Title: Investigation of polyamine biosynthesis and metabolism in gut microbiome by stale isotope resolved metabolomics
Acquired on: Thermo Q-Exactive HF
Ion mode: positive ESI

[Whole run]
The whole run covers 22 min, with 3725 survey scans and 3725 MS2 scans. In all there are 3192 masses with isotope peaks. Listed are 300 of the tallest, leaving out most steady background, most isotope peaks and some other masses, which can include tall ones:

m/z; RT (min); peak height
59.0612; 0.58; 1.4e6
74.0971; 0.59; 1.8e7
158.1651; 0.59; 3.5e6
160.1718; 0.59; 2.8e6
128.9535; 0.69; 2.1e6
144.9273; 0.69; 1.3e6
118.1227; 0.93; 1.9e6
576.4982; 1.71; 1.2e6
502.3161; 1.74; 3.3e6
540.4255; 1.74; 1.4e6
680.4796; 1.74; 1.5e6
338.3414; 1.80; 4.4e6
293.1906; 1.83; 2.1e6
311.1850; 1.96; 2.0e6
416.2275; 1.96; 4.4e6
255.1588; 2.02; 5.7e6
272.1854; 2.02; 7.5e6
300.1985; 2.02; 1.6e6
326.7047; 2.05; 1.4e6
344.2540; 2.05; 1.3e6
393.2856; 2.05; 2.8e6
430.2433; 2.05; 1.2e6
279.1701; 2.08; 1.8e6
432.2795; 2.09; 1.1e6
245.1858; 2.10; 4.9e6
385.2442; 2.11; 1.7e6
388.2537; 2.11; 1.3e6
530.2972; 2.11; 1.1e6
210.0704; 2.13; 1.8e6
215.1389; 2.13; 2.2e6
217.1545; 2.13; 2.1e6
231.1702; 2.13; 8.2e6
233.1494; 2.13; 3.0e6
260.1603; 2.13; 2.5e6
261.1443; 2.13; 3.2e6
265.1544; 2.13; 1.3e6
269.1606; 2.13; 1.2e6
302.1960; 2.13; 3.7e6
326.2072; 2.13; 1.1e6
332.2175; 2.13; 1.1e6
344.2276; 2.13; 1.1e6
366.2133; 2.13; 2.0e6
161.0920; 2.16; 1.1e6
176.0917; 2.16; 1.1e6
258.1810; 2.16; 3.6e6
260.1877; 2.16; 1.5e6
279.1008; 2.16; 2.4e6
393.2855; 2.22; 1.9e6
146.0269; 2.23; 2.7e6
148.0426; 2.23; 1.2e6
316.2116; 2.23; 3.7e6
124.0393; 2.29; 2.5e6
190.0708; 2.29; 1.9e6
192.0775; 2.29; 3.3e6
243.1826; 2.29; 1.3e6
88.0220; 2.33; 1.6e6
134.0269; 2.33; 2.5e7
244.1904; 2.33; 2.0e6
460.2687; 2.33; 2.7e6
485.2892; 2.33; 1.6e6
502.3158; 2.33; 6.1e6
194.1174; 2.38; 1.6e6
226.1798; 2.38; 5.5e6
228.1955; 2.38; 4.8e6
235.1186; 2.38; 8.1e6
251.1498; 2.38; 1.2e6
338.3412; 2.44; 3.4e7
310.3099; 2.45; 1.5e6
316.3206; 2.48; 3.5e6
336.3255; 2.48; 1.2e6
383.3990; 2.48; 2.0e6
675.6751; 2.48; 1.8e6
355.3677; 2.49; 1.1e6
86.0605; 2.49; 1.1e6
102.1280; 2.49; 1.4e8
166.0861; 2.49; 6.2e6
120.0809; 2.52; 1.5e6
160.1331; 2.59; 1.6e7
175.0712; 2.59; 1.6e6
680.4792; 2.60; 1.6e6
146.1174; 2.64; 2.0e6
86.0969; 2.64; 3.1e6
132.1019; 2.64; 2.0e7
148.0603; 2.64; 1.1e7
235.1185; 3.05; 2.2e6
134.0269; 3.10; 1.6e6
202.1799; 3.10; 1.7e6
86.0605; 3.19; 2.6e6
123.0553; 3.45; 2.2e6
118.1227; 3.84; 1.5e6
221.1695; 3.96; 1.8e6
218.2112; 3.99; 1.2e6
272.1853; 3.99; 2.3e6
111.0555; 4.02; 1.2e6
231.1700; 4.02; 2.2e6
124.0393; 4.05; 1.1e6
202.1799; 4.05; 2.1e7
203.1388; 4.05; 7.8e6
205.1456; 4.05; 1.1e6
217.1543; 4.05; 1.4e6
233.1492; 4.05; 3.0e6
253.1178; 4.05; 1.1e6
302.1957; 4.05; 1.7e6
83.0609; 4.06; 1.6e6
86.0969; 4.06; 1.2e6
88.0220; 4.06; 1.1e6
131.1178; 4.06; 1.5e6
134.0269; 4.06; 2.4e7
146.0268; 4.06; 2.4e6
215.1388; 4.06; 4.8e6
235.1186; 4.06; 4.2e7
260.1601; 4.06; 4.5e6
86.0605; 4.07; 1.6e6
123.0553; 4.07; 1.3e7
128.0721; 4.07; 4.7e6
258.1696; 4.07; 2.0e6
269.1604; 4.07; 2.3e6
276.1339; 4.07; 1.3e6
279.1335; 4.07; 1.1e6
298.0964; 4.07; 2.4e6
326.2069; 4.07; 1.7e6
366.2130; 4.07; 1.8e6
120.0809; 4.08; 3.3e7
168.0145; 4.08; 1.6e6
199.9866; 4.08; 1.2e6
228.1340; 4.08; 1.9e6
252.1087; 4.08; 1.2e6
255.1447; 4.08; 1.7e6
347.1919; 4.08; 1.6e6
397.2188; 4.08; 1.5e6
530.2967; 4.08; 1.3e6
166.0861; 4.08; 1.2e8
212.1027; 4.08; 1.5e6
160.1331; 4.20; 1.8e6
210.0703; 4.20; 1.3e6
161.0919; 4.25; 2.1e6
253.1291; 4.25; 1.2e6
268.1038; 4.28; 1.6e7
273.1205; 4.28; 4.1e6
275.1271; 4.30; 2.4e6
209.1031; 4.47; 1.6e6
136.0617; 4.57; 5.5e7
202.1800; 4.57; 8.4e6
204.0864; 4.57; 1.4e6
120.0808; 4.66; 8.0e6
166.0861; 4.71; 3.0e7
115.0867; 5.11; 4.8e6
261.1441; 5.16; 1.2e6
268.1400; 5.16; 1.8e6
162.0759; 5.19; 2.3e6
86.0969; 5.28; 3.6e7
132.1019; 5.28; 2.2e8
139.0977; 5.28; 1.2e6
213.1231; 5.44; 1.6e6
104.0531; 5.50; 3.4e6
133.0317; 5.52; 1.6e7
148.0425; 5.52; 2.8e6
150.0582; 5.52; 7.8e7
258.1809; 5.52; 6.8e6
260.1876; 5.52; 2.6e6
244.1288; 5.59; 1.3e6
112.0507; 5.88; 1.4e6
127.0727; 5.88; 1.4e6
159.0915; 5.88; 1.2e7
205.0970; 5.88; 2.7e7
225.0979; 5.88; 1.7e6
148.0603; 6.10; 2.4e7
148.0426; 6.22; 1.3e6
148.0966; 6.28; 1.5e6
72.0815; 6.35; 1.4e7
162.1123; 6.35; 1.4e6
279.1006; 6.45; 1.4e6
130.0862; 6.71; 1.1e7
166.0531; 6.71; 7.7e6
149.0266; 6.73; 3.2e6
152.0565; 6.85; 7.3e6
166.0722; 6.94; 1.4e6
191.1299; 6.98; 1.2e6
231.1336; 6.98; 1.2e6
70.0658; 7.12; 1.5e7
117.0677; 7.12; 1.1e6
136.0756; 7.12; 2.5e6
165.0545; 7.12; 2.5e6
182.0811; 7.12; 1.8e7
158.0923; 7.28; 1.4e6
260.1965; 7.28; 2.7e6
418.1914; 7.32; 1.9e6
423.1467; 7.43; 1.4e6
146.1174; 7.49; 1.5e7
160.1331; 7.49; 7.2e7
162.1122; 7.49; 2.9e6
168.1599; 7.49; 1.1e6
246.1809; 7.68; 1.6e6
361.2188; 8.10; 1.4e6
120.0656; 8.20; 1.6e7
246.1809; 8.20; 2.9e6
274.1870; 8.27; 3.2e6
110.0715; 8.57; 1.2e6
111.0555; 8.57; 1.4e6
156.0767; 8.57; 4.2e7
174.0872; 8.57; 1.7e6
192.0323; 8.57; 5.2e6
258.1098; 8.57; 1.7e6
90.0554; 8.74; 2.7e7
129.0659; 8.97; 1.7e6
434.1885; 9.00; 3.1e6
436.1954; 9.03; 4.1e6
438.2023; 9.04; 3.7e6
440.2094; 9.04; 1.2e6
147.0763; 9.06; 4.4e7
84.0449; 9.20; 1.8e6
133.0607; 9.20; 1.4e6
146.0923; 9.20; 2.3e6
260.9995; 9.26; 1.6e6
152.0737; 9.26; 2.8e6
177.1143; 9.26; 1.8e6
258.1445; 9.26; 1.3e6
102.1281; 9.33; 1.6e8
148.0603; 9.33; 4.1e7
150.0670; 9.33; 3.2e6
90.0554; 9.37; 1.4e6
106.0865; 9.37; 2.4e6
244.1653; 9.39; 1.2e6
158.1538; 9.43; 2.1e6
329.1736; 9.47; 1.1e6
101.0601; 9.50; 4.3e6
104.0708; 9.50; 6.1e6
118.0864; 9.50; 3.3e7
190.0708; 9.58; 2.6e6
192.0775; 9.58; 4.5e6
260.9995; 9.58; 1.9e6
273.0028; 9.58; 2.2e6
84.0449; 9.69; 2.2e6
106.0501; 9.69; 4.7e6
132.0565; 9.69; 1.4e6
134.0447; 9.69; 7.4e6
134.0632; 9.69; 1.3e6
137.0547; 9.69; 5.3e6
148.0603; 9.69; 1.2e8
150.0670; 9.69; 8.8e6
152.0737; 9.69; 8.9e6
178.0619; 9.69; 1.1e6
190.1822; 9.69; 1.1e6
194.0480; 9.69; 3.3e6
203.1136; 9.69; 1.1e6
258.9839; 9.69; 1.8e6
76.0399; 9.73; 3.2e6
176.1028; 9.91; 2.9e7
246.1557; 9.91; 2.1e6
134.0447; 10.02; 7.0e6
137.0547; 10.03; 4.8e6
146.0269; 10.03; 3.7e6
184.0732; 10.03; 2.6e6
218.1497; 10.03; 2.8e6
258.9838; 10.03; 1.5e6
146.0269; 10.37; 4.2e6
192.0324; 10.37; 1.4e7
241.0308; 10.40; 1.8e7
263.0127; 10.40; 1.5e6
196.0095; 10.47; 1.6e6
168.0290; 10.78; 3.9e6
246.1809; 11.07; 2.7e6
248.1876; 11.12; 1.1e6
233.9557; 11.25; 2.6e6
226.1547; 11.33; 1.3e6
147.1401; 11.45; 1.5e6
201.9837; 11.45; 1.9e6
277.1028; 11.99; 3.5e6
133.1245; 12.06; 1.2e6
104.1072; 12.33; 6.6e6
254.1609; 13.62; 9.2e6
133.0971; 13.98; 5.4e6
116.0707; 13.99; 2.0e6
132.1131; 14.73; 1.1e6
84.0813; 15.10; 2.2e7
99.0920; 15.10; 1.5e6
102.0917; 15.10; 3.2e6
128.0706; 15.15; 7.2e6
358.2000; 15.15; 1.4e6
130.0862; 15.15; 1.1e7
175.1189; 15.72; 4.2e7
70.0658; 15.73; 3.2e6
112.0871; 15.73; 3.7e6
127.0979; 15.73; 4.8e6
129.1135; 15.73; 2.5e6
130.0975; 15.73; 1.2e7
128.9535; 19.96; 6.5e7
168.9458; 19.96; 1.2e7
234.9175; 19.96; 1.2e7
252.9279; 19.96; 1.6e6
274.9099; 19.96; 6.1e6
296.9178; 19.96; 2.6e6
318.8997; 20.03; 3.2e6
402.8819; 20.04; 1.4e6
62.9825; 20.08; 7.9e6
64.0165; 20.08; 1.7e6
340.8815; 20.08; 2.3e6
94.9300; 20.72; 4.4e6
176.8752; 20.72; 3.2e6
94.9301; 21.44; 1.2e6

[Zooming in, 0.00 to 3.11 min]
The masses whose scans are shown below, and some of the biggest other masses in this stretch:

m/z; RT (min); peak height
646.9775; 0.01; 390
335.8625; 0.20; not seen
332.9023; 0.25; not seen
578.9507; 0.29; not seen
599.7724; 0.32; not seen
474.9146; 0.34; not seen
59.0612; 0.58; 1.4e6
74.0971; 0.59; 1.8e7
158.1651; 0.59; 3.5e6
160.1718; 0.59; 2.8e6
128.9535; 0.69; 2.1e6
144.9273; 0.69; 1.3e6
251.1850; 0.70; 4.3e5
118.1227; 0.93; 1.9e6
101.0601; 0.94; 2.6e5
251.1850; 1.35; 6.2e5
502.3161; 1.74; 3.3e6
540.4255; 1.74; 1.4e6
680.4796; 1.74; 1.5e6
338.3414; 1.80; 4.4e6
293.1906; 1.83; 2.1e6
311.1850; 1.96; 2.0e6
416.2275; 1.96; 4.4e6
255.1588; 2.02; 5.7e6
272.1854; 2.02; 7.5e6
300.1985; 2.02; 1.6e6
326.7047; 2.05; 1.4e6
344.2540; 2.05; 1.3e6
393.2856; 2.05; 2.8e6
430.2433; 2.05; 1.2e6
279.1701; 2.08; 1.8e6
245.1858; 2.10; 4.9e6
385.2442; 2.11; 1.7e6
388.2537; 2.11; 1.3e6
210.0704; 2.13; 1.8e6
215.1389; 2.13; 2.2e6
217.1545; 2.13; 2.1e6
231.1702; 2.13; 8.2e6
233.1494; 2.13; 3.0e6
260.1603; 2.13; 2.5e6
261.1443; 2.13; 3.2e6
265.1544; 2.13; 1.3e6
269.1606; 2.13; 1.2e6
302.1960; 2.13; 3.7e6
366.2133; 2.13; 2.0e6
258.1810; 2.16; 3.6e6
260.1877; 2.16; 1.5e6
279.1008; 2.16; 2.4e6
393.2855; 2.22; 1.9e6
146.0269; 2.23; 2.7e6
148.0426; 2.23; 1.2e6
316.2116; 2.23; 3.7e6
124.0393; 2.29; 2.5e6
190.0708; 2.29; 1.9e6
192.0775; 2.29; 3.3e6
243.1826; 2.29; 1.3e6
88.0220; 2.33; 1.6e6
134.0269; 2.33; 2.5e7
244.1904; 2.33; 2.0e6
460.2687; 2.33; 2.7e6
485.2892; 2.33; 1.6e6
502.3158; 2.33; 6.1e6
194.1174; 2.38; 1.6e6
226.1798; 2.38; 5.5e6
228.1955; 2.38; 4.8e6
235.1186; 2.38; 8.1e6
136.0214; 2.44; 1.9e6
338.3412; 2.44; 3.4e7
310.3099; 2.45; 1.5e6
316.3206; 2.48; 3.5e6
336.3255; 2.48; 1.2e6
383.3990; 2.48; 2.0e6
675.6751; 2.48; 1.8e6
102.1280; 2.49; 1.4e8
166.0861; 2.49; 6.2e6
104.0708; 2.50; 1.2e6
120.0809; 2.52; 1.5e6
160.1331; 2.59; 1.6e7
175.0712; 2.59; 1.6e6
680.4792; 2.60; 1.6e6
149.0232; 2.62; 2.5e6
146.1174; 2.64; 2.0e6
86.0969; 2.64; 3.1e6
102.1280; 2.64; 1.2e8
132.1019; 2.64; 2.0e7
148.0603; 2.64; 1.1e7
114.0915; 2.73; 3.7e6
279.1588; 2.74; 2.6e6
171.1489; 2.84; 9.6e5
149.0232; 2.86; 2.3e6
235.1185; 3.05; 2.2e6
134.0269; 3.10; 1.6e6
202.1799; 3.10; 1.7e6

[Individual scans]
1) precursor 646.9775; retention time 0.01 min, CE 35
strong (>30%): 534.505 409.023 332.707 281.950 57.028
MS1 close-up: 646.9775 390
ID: Reads as inorganic or metal-containing ion. Confidence 0.65.

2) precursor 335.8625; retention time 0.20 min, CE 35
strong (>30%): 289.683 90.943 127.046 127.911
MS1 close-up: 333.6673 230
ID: Reads as inorganic or metal-containing ion. Confidence 0.65.

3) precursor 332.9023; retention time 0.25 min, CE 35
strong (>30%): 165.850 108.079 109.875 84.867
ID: Reads as inorganic or metal-containing ion. Confidence 0.65.

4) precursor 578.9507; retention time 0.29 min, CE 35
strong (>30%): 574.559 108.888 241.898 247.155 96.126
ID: Reads as inorganic or metal-containing ion. Confidence 0.65.

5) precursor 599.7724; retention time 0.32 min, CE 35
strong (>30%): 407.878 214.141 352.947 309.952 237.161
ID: Reads as inorganic or metal-containing ion. Confidence 0.65.

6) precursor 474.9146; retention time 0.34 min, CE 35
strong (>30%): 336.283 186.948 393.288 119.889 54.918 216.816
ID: Reads as inorganic or metal-containing ion. Confidence 0.65.

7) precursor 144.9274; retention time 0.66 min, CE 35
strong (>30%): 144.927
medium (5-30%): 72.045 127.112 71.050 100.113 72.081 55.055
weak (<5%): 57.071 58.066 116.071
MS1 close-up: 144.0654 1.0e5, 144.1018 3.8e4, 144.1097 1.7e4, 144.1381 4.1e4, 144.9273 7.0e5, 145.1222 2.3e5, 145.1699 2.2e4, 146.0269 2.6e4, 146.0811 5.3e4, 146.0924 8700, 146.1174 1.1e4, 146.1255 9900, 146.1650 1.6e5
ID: No confident match or formula.

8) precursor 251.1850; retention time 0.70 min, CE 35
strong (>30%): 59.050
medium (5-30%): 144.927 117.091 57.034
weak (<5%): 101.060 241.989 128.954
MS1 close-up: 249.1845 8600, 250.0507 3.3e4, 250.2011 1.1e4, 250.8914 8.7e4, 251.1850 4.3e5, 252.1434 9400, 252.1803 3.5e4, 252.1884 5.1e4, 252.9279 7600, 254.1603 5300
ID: [M+H]+ of C12H26O5; a weak lead is Tetrapropylene glycol, CC(O)COC(C)COC(C)COC(C)CO or something close to it. Confidence 0.51. Class: Organooxygen compounds.
Chance of each structure for C12H26O5 [M+H]+: Tetrapropylene glycol, CC(O)COC(C)COC(C)COC(C)CO: 0.32; CC(O)COCC(C)OC(C)COCC(C)O: 0.07; 1-[2-[2-(2-hydroxypropoxy)propoxy]propoxy]propan-2-ol, CC(O)COCC(C)OCC(C)OCC(C)O: 0.06; 3-[3-[3-(3-hydroxypropoxy)propoxy]propoxy]propan-1-ol, OCCCOCCCOCCCOCCCO: 0.04; none of these: 0.51
Peak formulas, by exact mass: 57.034 = C3H5O+; 59.050 = C3H7O+; 117.091 = C6H13O2+

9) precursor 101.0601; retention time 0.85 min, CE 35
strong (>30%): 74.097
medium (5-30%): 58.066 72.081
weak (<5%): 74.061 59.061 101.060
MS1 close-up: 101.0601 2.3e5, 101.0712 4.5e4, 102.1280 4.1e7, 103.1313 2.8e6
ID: Not annotated.

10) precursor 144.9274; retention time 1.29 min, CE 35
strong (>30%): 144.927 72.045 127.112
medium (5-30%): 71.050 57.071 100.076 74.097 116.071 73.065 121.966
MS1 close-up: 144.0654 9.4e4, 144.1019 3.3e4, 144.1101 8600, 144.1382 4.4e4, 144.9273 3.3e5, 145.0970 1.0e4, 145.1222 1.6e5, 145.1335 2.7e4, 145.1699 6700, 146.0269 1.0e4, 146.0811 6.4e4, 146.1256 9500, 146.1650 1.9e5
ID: Unknown.

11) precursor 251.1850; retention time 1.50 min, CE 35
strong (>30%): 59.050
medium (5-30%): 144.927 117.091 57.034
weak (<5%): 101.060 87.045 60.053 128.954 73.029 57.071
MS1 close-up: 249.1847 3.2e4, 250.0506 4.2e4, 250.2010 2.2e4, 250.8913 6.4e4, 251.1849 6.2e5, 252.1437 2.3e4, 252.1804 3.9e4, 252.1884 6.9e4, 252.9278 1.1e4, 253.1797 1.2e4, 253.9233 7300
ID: [M+H]+ of C12H26O5; a weak lead is Tetrapropylene glycol, CC(O)COC(C)COC(C)COC(C)CO or something close to it. Confidence 0.51. Class: Organooxygen compounds.
Chance of each structure for C12H26O5 [M+H]+: Tetrapropylene glycol, CC(O)COC(C)COC(C)COC(C)CO: 0.32; CC(O)COCC(C)OC(C)COCC(C)O: 0.07; 1-[2-[2-(2-hydroxypropoxy)propoxy]propoxy]propan-2-ol, CC(O)COCC(C)OCC(C)OCC(C)O: 0.06; 3-[3-[3-(3-hydroxypropoxy)propoxy]propoxy]propan-1-ol, OCCCOCCCOCCCOCCCO: 0.04; none of these: 0.51
Peak formulas, by exact mass: 57.034 = C3H5O+; 59.050 = C3H7O+; 117.091 = C6H13O2+

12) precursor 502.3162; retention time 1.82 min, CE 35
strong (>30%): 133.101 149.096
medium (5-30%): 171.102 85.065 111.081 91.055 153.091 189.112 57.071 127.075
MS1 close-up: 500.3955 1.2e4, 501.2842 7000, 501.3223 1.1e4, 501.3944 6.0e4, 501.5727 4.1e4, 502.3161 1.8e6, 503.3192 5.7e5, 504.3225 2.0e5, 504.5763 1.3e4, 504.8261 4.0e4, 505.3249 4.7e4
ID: Likely CCCc1ccc(C2OC(C(O)CO)C3OC(c4ccc(CCC)cc4)OC(CCC)C3O2)cc1 (C29H40O6, [M+NH4]+). Confidence 0.81. Class: Benzene and substituted derivatives.
Chance of each structure for C29H40O6 [M+NH4]+: CCCc1ccc(C2OC(C(O)CO)C3OC(c4ccc(CCC)cc4)OC(CCC)C3O2)cc1: 0.81; none of these: 0.19
Peak formulas, by exact mass: 57.071 = C4H9+; 85.065 = C5H9O+; 91.055 = C7H7+ benzyl/tropylium; 111.081 = C7H11O+; 127.075 = C7H11O2+; 133.101 = C10H13+; 149.096 = C10H13O+; 153.091 = C9H13O2+; 171.102 = C9H15O3+; 189.112 = C9H17O4+

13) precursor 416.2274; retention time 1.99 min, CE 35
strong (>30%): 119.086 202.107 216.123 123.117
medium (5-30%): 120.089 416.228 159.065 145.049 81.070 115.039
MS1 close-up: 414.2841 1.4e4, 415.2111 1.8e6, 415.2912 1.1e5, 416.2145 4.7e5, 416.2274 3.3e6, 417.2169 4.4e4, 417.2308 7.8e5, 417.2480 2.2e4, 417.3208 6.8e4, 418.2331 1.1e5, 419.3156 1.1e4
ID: Likely formula C20H33NO8 ([M+H]+, ion C20H34NO8+). A better scan would help confirm this. Confidence 0.89.
Peak formulas, by exact mass: 81.070 = C6H9+; 115.039 = C5H7O3+; 119.086 = C9H11+; 123.117 = C9H15+; 145.049 = C6H9O4+; 159.065 = C7H11O4+; 202.107 = C9H16NO4+; 216.123 = C10H18NO4+; 416.228 = precursor

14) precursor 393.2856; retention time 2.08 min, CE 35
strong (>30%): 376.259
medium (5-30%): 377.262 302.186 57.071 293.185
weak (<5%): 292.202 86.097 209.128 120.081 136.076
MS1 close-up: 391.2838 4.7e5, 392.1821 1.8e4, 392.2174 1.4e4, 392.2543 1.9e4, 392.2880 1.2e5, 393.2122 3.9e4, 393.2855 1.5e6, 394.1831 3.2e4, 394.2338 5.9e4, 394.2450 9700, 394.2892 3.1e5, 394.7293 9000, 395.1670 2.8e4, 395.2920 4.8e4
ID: Composition C21H37N4O3+; not identified further.

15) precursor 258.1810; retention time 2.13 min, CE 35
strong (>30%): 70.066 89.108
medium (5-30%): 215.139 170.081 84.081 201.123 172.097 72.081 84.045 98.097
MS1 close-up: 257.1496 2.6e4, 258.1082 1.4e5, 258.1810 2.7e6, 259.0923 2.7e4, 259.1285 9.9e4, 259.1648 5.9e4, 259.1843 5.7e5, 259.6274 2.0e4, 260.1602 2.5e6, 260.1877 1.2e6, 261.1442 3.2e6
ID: Ion formula probably C12H24N3O3+. Confidence 0.51.
Peak formulas, by exact mass: 70.066 = C4H8N+; 72.081 = C4H10N+; 84.045 = C4H6NO+; 84.081 = C5H10N+; 89.108 = C4H13N2+; 98.097 = C6H12N+; 170.081 = C8H12NO3+ loss of C4H12N2; 172.097 = C8H14NO3+ loss of C4H10N2; 201.123 = C9H17N2O3+ loss of C3H7N; 215.139 = C10H19N2O3+ loss of C2H5N

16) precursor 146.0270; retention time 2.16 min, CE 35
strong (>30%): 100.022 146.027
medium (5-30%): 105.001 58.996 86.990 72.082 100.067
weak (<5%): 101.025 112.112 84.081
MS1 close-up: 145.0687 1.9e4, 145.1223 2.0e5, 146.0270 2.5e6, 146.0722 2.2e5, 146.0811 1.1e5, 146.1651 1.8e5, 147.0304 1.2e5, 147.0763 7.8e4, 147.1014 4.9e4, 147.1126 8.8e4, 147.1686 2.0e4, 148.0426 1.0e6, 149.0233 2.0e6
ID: Likely formula C5H7NO2S ([M+H]+, ion C5H8NO2S+). Confidence 0.90. Class: Carboxylic acids and derivatives.
Chance of each structure for C5H7NO2S [M+H]+: 2-methyl-4,5-dihydro-1,3-thiazole-4-carboxylic acid, CC1=NC(C(=O)O)CS1: 0.16; 2-methyl-4,5-dihydro-1,3-thiazole-5-carboxylic acid, CC1=NCC(C(=O)O)S1: 0.08; 3,6-dihydro-2H-1,4-thiazine-3-carboxylic acid, O=C(O)C1CSCC=N1: 0.05; 2-methyl-5H-1,3-thiazole-2-carboxylic acid, CC1(C(=O)O)N=CCS1: 0.05; none of these: 0.66
Peak formulas, by exact mass: 58.996 = C2H3S+ loss of C3H5NO2; 86.990 = C3H3OS+ loss of C2H5NO; 100.022 = C4H6NS+ loss of CH2O2; 105.001 = C3H5O2S+ loss of C2H3N; 146.027 = precursor

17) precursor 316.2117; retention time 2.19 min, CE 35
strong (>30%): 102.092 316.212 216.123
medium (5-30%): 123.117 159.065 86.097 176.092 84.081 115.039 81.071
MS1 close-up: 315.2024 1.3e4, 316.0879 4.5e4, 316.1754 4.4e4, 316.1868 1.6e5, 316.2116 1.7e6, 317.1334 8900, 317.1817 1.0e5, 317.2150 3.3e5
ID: [M+H]+ of C16H29NO5; best candidate, uncertain: COC(=O)CCC(=O)OCCN1C(C)(C)CC(O)CC1(C)C. Confidence 0.60.
Chance of each structure for C16H29NO5 [M+H]+: COC(=O)CCC(=O)OCCN1C(C)(C)CC(O)CC1(C)C: 0.60; C=C(CC(=O)OC)OOCCN1C(C)(C)CC(O)CC1(C)C: 0.07; COC(=O)CCC(=O)OCCN1C(C)(C)CCC(O)C1(C)C: 0.05; none of these: 0.28
Peak formulas, by exact mass: 81.071 = C6H9+; 84.081 = C5H10N+; 86.097 = C5H12N+; 102.092 = C5H12NO+; 115.039 = C5H7O3+; 123.117 = C9H15+; 159.065 = C7H11O4+; 176.092 = C7H14NO4+; 216.123 = C10H18NO4+; 316.212 = precursor

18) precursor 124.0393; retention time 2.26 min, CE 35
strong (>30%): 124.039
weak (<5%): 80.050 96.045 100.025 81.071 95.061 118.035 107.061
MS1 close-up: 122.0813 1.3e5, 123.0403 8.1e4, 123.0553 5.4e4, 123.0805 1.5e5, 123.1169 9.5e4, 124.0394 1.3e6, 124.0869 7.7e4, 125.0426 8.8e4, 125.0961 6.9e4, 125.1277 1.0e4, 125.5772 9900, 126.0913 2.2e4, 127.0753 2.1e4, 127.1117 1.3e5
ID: Likely nicotinic acid, O=C(O)c1cccnc1 (C6H5NO2, [M+H]+). Confidence 0.70. Class: Pyridines and derivatives.
Chance of each structure for C6H5NO2 [M+H]+: nicotinic acid, O=C(O)c1cccnc1: 0.70; Isonicotinic acid, O=C(O)c1ccncc1: 0.05; none of these: 0.25
Peak formulas, by exact mass: 80.050 = C5H6N+ loss of CO2; 96.045 = C5H6NO+ loss of CO; 124.039 = precursor

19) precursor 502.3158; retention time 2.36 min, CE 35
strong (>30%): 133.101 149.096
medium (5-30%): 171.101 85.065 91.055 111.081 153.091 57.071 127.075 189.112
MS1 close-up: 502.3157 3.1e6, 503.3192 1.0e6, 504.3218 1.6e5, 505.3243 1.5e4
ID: Likely CCCc1ccc(C2OC(C(O)CO)C3OC(c4ccc(CCC)cc4)OC(CCC)C3O2)cc1 (C29H40O6, [M+NH4]+). Confidence 0.81. Class: Benzene and substituted derivatives.
Chance of each structure for C29H40O6 [M+NH4]+: CCCc1ccc(C2OC(C(O)CO)C3OC(c4ccc(CCC)cc4)OC(CCC)C3O2)cc1: 0.81; none of these: 0.19
Peak formulas, by exact mass: 57.071 = C4H9+; 85.065 = C5H9O+; 91.055 = C7H7+ benzyl/tropylium; 111.081 = C7H11O+; 127.075 = C7H11O2+; 133.101 = C10H13+; 149.096 = C10H13O+; 153.091 = C9H13O2+; 171.101 = C9H15O3+; 189.112 = C9H17O4+

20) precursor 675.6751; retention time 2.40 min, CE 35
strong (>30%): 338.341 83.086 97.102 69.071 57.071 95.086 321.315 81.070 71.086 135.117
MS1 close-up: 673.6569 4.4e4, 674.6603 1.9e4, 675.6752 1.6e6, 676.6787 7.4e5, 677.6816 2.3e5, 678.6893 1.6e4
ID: Composition C44H87N2O2+; not identified further. Confidence 0.99.
Peak formulas, by exact mass: 57.071 = C4H9+; 69.071 = C5H9+; 71.086 = C5H11+; 81.070 = C6H9+; 83.086 = C6H11+; 95.086 = C7H11+; 97.102 = C7H13+; 135.117 = C10H15+

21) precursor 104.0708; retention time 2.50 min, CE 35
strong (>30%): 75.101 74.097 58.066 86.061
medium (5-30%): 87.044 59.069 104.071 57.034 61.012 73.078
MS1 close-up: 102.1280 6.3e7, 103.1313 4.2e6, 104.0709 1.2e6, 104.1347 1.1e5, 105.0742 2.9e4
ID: Likely formula C4H9NO2 ([M+H]+, ion C4H10NO2+).

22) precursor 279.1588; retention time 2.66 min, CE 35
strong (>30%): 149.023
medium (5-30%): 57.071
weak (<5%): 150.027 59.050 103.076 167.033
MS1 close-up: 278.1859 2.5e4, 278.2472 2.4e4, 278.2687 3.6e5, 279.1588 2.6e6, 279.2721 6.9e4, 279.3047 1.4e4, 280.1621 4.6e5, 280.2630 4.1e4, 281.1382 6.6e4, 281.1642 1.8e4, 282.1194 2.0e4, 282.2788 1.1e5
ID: [M+H]+ of C16H22O4; a weak lead is Dibutyl phthalate, CCCCOC(=O)c1ccccc1C(=O)OCCCC or something close to it. Confidence 0.55. Class: Benzene and substituted derivatives.
Peak formulas, by exact mass: 57.071 = C4H9+; 149.023 = C8H5O3+

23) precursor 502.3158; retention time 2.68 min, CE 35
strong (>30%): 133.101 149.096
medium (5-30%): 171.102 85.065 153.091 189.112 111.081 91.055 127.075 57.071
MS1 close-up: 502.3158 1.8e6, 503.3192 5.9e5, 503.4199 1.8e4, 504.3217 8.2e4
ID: Likely CCCc1ccc(C2OC(C(O)CO)C3OC(c4ccc(CCC)cc4)OC(CCC)C3O2)cc1 (C29H40O6, [M+NH4]+). Confidence 0.81. Class: Benzene and substituted derivatives.
Chance of each structure for C29H40O6 [M+NH4]+: CCCc1ccc(C2OC(C(O)CO)C3OC(c4ccc(CCC)cc4)OC(CCC)C3O2)cc1: 0.81; none of these: 0.19
Peak formulas, by exact mass: 57.071 = C4H9+; 85.065 = C5H9O+; 91.055 = C7H7+ benzyl/tropylium; 111.081 = C7H11O+; 127.075 = C7H11O2+; 133.101 = C10H13+; 149.096 = C10H13O+; 153.091 = C9H13O2+; 171.102 = C9H15O3+; 189.112 = C9H17O4+

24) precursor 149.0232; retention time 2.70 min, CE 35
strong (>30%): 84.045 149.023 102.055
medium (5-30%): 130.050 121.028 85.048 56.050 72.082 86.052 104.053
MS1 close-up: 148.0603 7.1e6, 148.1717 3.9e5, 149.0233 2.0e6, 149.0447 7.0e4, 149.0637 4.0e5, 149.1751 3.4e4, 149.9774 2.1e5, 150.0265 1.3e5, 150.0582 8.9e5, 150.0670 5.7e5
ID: Ion formula probably C8H5O3+. Possibly formed in the source. Much of the strong signal is not assigned to this ion.

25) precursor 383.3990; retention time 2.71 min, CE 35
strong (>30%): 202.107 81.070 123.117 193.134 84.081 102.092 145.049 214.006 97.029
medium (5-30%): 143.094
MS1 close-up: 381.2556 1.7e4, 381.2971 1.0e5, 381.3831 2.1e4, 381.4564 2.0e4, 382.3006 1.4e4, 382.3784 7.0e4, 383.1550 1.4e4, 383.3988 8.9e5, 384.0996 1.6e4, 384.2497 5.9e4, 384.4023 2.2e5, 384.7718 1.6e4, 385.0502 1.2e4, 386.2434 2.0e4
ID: Low-mass fragments fit 123.117 C9H15+, 102.092 C5H12NO+, 97.029 C5H5O2+, 84.081 C5H10N+, 81.070 C6H9+.

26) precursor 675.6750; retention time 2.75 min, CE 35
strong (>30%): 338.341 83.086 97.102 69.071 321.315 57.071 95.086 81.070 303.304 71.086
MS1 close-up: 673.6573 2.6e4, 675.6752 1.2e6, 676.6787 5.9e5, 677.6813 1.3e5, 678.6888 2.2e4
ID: Composition C44H87N2O2+; not identified further. Confidence 0.99. Class: Fatty Acyls.
Peak formulas, by exact mass: 57.071 = C4H9+; 69.071 = C5H9+; 71.086 = C5H11+; 81.070 = C6H9+; 83.086 = C6H11+; 95.086 = C7H11+; 97.102 = C7H13+

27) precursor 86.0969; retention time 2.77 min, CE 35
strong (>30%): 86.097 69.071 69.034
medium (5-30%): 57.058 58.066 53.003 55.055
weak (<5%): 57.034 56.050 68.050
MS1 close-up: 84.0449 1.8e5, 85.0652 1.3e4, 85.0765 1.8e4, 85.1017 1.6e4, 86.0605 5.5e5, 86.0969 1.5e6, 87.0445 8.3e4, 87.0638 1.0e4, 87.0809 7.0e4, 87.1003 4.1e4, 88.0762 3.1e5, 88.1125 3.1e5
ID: Precursor loses NH3 to 69.071, C2H4 to 58.066, CH5N to 55.055.

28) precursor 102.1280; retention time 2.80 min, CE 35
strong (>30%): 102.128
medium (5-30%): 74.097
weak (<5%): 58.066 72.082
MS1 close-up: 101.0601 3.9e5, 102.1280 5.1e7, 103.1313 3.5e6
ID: Likely Triethylamine, CCN(CC)CC (C6H15N, [M+H]+). Confidence 0.77.
Chance of each structure for C6H15N [M+H]+: Triethylamine, CCN(CC)CC: 0.77; none of these: 0.23
Peak formulas, by exact mass: 58.066 = C3H8N+ loss of C3H8; 72.082 = C4H10N+ loss of C2H6; 74.097 = C4H12N+ loss of C2H4; 102.128 = precursor

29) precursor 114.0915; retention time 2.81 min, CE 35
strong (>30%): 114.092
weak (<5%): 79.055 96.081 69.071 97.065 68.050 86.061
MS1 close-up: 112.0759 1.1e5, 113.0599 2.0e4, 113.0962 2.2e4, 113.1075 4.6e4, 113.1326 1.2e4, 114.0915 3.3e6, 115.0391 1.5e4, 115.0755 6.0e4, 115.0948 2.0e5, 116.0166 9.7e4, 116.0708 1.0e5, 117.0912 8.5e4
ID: Likely Caprolactam, OC1=NCCCCC1 (C6H11NO, [M+H]+). Confidence 0.71.
Chance of each structure for C6H11NO [M+H]+: Caprolactam, OC1=NCCCCC1: 0.71; none of these: 0.29
Peak formulas, by exact mass: 68.050 = C4H6N+ loss of C2H6O; 69.071 = C5H9+ loss of CH3NO; 79.055 = C6H7+ loss of H2O + NH3; 86.061 = C4H8NO+ loss of C2H4; 96.081 = C6H10N+ loss of H2O; 97.065 = C6H9O+ loss of NH3; 114.092 = precursor

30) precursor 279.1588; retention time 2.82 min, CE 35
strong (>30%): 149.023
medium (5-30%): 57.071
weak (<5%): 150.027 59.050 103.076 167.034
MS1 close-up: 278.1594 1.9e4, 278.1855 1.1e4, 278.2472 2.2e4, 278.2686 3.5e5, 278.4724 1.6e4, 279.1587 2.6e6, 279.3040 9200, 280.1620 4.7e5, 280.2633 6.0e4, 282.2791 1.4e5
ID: [M+H]+ of C16H22O4; a weak lead is Dibutyl phthalate, CCCCOC(=O)c1ccccc1C(=O)OCCCC or something close to it. Confidence 0.55. Class: Benzene and substituted derivatives.
Peak formulas, by exact mass: 57.071 = C4H9+; 149.023 = C8H5O3+

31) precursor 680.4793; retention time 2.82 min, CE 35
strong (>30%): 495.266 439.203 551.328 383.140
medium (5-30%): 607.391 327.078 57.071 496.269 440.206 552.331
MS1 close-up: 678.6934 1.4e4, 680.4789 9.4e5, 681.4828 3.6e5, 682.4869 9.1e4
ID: Composition C42H67NO4P+; not identified further.

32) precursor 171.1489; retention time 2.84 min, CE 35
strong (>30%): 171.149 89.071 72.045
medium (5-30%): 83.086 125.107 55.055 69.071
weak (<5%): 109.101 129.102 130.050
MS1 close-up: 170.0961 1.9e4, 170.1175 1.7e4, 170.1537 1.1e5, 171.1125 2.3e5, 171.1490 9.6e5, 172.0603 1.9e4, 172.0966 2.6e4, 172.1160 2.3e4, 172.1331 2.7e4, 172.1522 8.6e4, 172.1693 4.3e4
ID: [M+H]+ of C9H18N2O; a weak lead is 3-Cyclohexyl-1,1-dimethylurea, CN(C)C(=O)NC1CCCCC1 or something close to it. Confidence 0.56.
Chance of each structure for C9H18N2O [M+H]+: 3-Cyclohexyl-1,1-dimethylurea, CN(C)C(=O)NC1CCCCC1: 0.32; none of these: 0.68
Peak formulas, by exact mass: 55.055 = C4H7+; 69.071 = C5H9+; 72.045 = C3H6NO+ loss of C6H13N; 83.086 = C6H11+ loss of C3H8N2O; 89.071 = C3H9N2O+ loss of C6H10; 109.101 = C8H13+ loss of CH6N2O; 125.107 = C7H13N2+ loss of C2H6O; 129.102 = C6H13N2O+ loss of C3H6; 171.149 = precursor

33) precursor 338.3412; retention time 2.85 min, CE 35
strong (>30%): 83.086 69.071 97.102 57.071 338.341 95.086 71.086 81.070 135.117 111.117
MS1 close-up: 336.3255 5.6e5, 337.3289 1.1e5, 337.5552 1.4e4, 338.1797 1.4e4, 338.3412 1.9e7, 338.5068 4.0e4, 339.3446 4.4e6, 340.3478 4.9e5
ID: Likely formula C22H43NO ([M+H]+, ion C22H44NO+). Confidence 0.95. Class: Fatty Acyls.
Peak formulas, by exact mass: 57.071 = C4H9+; 69.071 = C5H9+; 71.086 = C5H11+; 81.070 = C6H9+; 83.086 = C6H11+; 95.086 = C7H11+; 97.102 = C7H13+; 111.117 = C8H15+; 135.117 = C10H15+; 338.341 = precursor

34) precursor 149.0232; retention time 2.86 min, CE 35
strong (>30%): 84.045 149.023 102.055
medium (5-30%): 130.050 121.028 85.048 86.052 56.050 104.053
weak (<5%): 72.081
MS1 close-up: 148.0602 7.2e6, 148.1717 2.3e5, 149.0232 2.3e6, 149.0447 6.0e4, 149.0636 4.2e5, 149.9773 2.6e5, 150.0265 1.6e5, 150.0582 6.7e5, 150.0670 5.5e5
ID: Ion formula probably C8H5O3+. Possibly formed in the source. Much of the strong signal is not assigned to this ion.

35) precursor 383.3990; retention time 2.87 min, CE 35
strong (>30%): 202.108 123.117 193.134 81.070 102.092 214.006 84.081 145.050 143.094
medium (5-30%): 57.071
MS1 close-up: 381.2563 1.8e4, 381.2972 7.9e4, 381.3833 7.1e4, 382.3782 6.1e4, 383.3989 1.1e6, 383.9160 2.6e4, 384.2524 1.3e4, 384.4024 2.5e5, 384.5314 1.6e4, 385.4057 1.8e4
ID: Ion formula probably C24H51N2O+. The call may need more than this one scan.

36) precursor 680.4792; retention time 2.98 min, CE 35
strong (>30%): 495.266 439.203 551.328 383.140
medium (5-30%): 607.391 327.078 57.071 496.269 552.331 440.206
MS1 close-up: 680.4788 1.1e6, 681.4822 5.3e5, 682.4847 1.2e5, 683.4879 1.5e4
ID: Composition C42H67NO4P+; not identified further.

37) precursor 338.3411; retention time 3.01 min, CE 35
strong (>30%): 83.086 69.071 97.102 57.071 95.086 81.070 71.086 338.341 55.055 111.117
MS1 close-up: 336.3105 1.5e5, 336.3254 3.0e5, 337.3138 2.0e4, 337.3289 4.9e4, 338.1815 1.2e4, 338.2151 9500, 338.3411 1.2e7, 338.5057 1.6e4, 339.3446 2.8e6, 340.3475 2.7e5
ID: Likely formula C22H43NO ([M+H]+, ion C22H44NO+). Confidence 0.94.
Peak formulas, by exact mass: 55.055 = C4H7+; 57.071 = C4H9+; 69.071 = C5H9+; 71.086 = C5H11+; 81.070 = C6H9+; 83.086 = C6H11+; 95.086 = C7H11+; 97.102 = C7H13+; 111.117 = C8H15+; 338.341 = precursor

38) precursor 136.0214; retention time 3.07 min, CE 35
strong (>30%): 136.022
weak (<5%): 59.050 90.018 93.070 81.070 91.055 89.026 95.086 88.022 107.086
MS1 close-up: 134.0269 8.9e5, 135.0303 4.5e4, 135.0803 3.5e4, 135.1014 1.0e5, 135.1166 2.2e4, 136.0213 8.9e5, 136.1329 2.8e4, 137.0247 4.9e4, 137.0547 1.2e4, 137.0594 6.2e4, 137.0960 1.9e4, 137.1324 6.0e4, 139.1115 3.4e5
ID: Ion formula probably C7H6NS+. The call may need more than this one scan.

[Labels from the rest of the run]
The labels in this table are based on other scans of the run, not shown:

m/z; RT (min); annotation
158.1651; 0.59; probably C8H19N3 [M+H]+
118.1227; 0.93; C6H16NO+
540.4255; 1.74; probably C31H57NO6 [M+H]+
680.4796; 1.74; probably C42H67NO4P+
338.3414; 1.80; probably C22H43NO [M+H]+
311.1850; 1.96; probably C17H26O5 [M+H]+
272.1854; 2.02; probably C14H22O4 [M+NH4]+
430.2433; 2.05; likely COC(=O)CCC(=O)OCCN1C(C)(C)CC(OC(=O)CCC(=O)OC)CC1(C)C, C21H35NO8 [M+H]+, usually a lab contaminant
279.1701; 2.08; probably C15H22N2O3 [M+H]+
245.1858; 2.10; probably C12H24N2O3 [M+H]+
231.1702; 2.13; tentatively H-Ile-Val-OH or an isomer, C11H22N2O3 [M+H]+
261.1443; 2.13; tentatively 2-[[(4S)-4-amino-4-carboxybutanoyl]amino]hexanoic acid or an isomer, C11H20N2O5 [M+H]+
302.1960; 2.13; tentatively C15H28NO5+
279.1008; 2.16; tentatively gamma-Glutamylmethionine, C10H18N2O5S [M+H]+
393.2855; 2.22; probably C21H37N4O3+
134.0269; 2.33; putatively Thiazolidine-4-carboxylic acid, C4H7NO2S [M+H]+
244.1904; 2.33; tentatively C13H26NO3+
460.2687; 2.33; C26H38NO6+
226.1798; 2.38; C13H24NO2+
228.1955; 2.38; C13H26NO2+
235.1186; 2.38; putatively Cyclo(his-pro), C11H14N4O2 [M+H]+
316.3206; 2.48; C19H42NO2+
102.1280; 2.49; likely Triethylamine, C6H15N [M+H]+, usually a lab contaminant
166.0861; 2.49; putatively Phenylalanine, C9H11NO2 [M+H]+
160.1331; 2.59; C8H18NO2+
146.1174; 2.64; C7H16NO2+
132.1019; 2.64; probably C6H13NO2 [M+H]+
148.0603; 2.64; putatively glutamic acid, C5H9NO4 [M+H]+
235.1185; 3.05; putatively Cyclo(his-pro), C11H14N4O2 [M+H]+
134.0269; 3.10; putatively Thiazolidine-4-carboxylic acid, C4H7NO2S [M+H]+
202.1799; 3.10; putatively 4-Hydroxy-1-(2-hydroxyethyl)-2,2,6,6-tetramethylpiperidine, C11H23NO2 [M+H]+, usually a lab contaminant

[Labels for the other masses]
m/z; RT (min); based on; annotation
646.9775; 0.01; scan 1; probably an inorganic or metal-containing ion
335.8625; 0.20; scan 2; probably an inorganic or metal-containing ion (not in the survey scan, so doubtful)
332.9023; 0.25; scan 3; probably an inorganic or metal-containing ion (not in the survey scan, so doubtful)
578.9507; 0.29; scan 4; probably an inorganic or metal-containing ion (not in the survey scan, so doubtful)
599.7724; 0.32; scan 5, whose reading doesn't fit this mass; unknown
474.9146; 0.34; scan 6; probably an inorganic or metal-containing ion (not in the survey scan, so doubtful)
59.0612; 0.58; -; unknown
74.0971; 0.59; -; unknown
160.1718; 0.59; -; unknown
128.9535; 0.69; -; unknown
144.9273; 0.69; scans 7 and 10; unknown
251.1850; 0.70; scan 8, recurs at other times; tentatively Tetrapropylene glycol or an isomer, C12H26O5 [M+H]+, usually a lab contaminant (perhaps background, or a peak's tail)
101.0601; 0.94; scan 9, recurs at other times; unknown (perhaps background, or a peak's tail)
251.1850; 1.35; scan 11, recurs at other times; tentatively Tetrapropylene glycol or an isomer, C12H26O5 [M+H]+, usually a lab contaminant (perhaps background, or a peak's tail)
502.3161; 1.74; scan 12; likely CCCc1ccc(C2OC(C(O)CO)C3OC(c4ccc(CCC)cc4)OC(CCC)C3O2)cc1, C29H40O6 [M+NH4]+
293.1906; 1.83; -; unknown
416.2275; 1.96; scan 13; probably C20H33NO8 [M+H]+
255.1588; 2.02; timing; probably [M+H]+ of the molecule that gives 272.1854 (C14H22O4)
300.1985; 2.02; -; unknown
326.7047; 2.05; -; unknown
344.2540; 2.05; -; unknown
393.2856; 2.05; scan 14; probably C21H37N4O3+
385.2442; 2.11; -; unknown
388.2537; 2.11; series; probably an ethoxylated polymer, in a series 44.026 Da apart in neutral mass
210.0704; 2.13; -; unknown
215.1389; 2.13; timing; probably an in-source fragment of the molecule that gives 258.1810 (tentatively C12H24N3O3+)
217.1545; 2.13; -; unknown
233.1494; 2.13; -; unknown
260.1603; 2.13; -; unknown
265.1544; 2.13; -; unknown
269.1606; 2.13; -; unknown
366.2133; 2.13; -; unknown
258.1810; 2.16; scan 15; tentatively C12H24N3O3+
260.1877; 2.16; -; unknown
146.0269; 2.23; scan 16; probably C5H7NO2S [M+H]+
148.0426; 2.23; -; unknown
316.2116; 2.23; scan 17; tentatively COC(=O)CCC(=O)OCCN1C(C)(C)CC(O)CC1(C)C, C16H29NO5 [M+H]+, usually a lab contaminant
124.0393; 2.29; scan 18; likely nicotinic acid, C6H5NO2 [M+H]+
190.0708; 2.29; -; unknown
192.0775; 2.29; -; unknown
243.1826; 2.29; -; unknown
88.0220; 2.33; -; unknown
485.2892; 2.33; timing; probably [M+H]+ of the molecule that gives 502.3158 (C29H40O6)
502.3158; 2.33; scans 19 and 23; likely CCCc1ccc(C2OC(C(O)CO)C3OC(c4ccc(CCC)cc4)OC(CCC)C3O2)cc1, C29H40O6 [M+NH4]+
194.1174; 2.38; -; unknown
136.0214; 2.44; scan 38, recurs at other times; tentatively C7H6NS+ (perhaps background, or a peak's tail)
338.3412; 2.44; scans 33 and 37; probably C22H43NO [M+H]+
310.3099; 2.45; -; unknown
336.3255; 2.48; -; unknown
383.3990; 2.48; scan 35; tentatively C24H51N2O+
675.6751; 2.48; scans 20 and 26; C44H87N2O2+
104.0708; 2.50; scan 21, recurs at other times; probably C4H9NO2 [M+H]+ (perhaps background, or a peak's tail)
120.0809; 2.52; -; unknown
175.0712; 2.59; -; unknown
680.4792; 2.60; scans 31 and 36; probably C42H67NO4P+
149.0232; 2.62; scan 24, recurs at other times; tentatively C8H5O3+ (the spectrum may be mixed) (perhaps background, or a peak's tail)
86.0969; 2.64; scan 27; unknown
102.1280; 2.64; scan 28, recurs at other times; likely Triethylamine, C6H15N [M+H]+, usually a lab contaminant (perhaps background, or a peak's tail)
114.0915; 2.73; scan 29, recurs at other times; likely Caprolactam, C6H11NO [M+H]+, usually a lab contaminant (perhaps background, or a peak's tail)
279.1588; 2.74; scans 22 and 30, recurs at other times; tentatively Dibutyl phthalate or an isomer, C16H22O4 [M+H]+, usually a lab contaminant (perhaps background, or a peak's tail)
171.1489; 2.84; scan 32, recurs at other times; tentatively 3-Cyclohexyl-1,1-dimethylurea or an isomer, C9H18N2O [M+H]+ (perhaps background, or a peak's tail)
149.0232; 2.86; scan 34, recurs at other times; tentatively C8H5O3+ (the spectrum may be mixed) (perhaps background, or a peak's tail)

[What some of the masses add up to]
- At 2.02 min, 2 masses probably come from one molecule, C14H22O4: 272.1854 [M+NH4]+ and 255.1588 [M+H]+.
- At 2.33 min, 2 masses probably come from one molecule, likely CCCc1ccc(C2OC(C(O)CO)C3OC(c4ccc(CCC)cc4)OC(CCC)C3O2)cc1 (C29H40O6): 502.3158 [M+NH4]+ and 485.2892 [M+H]+.